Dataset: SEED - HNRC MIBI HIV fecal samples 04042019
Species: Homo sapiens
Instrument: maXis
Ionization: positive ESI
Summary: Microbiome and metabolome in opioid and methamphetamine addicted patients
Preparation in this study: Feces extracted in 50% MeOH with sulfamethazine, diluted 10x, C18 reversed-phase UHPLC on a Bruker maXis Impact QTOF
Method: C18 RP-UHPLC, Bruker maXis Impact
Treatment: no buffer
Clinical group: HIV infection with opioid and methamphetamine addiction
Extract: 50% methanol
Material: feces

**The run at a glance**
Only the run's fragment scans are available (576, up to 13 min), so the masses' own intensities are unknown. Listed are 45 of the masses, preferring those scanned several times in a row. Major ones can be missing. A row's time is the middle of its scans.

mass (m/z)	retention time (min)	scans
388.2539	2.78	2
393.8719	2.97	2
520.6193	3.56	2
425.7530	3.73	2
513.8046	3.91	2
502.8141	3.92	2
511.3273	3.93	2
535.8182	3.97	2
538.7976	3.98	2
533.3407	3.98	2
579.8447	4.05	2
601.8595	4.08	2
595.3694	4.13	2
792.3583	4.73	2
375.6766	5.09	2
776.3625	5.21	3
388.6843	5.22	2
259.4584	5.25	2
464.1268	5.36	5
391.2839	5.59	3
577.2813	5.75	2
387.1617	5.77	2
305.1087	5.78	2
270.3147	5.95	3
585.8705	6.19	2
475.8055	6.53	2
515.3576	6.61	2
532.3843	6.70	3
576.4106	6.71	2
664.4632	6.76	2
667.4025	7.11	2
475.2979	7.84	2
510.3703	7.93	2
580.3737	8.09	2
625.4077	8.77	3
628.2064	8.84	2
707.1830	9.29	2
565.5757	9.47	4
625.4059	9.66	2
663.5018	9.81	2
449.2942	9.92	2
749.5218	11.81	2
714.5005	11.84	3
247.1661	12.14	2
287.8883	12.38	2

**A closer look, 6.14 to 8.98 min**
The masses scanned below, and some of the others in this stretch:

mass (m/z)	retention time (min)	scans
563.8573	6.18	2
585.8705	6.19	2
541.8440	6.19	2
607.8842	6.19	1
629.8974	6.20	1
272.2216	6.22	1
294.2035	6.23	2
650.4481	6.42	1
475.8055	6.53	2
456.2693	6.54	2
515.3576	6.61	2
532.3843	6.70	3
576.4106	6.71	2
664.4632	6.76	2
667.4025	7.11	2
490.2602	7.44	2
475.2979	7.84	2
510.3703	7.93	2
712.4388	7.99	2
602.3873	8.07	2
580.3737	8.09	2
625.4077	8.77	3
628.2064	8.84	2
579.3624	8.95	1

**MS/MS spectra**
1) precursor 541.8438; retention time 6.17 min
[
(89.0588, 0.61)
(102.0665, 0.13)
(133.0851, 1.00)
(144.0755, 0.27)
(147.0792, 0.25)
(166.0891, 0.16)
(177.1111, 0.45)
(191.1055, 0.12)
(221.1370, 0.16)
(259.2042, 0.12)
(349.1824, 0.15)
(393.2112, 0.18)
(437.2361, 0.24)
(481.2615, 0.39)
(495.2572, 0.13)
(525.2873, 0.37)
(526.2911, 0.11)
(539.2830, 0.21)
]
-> By mass alone: 144.0755 C5H10N3O2+, 133.0851 C6H13O3+, 89.0588 C4H9O2+. No formula scored well. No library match.

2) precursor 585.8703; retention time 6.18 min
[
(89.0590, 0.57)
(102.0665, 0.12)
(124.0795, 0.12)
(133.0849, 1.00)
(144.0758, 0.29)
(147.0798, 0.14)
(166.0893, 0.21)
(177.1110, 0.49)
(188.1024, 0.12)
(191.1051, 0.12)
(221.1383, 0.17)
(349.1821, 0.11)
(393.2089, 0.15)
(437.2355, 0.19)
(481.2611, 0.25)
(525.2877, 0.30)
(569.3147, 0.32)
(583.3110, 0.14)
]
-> By mass alone: 89.0590 C4H9O2+. No formula scored well. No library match.

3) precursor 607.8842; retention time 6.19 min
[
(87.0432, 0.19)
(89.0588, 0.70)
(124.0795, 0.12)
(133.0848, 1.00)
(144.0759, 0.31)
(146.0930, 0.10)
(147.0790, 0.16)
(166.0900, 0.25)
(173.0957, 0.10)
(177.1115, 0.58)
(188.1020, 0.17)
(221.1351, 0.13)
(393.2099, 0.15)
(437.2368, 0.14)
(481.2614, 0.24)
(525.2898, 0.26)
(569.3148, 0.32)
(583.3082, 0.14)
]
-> By mass alone: 89.0588 C4H9O2+, 87.0432 C4H7O2+. No formula scored well. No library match.

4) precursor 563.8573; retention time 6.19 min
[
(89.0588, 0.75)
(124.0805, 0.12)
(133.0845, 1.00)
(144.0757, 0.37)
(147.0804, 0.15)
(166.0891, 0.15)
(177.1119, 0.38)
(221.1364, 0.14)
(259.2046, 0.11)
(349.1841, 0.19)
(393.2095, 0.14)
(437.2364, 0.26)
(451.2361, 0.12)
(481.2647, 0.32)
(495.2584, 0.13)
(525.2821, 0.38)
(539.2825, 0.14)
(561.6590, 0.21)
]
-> By mass alone: 89.0588 C4H9O2+. No formula scored well. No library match.

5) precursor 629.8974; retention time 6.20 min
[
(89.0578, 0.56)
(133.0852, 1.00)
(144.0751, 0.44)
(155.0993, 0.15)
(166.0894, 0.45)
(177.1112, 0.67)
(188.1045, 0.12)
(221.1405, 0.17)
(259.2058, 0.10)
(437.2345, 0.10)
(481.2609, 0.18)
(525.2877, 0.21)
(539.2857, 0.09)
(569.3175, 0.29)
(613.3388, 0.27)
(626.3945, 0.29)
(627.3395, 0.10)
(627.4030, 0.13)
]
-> By mass alone: 144.0751 C5H10N3O2+, 133.0852 C6H13O3+. No formula scored well. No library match.

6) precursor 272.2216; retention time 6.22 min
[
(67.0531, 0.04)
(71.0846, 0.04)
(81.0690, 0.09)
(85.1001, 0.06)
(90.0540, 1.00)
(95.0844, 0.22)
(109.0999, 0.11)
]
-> Level 2: C15H29NO3 | [M+H]+ | C(CCCCC)CCCCCC(=O)NC(C)C(=O)O The isomer N-Dodecanoyl-N-methylglycine fits about as well.
Fragment ions:
m/z 109.0999 C8H13+
m/z 95.0844 C7H11+
m/z 90.0540 C3H8NO2+
m/z 85.1001 C6H13+
m/z 81.0690 C6H9+

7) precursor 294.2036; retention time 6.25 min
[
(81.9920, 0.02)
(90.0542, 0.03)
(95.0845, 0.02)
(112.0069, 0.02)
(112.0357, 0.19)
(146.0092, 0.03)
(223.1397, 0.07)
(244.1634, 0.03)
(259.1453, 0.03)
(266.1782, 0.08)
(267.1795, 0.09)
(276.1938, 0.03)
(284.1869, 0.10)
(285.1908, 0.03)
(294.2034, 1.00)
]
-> Elutes with scan 6, and the two masses fit one molecule, C15H29NO3, as [M+H]+ there and [M+Na]+ here. Without that clue: [M+Na]+ of C15H29NO3; probably N-Dodecanoyl-N-methylglycine, CCCCCCCCCCCC(=O)N(C)CC(=O)O or a near isomer.

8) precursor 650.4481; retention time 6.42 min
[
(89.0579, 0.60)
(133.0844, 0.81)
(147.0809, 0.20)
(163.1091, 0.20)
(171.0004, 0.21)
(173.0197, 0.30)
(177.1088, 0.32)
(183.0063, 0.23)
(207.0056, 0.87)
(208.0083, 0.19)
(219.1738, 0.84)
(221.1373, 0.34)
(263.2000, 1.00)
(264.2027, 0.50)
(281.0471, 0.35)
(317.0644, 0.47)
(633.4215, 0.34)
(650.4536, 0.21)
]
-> Best ion formula, uncertain: C33H64NO11+. (p = 0.80).
Fragment ions:
m/z 281.0471 C9H13O10+
m/z 263.2000 C17H27O2+
m/z 221.1373 C10H21O5+
m/z 219.1738 C15H23O+
m/z 133.0844 C6H13O3+

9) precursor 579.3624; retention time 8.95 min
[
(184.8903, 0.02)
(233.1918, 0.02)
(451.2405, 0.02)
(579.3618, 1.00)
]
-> Best ion formula, uncertain: C38H52NaOS+. (p = 0.54).
Fragment ions:
m/z 579.3618 C38H52NaOS+ (precursor)
m/z 451.2405 C30H36NaS+
m/z 233.1918 C13H29OS+

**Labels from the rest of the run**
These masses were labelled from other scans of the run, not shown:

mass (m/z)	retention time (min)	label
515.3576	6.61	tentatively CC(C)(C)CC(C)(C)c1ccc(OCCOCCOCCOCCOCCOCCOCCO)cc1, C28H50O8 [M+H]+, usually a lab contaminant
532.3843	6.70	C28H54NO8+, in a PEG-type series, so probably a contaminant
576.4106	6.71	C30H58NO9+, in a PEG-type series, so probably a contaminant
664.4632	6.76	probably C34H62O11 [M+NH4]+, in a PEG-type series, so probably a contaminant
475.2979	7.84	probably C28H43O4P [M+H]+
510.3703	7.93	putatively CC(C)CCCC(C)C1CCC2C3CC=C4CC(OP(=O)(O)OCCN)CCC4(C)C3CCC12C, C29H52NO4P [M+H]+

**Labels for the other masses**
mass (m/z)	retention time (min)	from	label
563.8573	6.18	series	likely an ethoxylated polymer, in a series with steps of C2H4O
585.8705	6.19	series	likely an ethoxylated polymer, in a series with steps of C2H4O
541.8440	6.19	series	likely an ethoxylated polymer, in a series with steps of C2H4O
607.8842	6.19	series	likely an ethoxylated polymer, in a series with steps of C2H4O
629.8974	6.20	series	likely an ethoxylated polymer, in a series with steps of C2H4O
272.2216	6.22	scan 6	putatively CCCCCCCCCCCC(=O)NC(C)C(=O)O or an isomer, C15H29NO3 [M+H]+
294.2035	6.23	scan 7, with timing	likely N-Dodecanoyl-N-methylglycine or an isomer, C15H29NO3 [M+Na]+, usually a lab contaminant, though it may just be [M+Na]+ of the molecule that gives 272.2216 (putatively CCCCCCCCCCCC(=O)NC(C)C(=O)O or an isomer)
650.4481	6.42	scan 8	tentatively C33H64NO11+
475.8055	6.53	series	likely an ethoxylated polymer, in a series with steps of C2H4O
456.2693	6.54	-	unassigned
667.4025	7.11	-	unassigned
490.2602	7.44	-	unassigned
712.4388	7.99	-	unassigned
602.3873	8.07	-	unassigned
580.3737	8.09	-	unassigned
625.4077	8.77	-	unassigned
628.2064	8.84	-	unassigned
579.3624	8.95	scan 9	tentatively C38H52NaOS+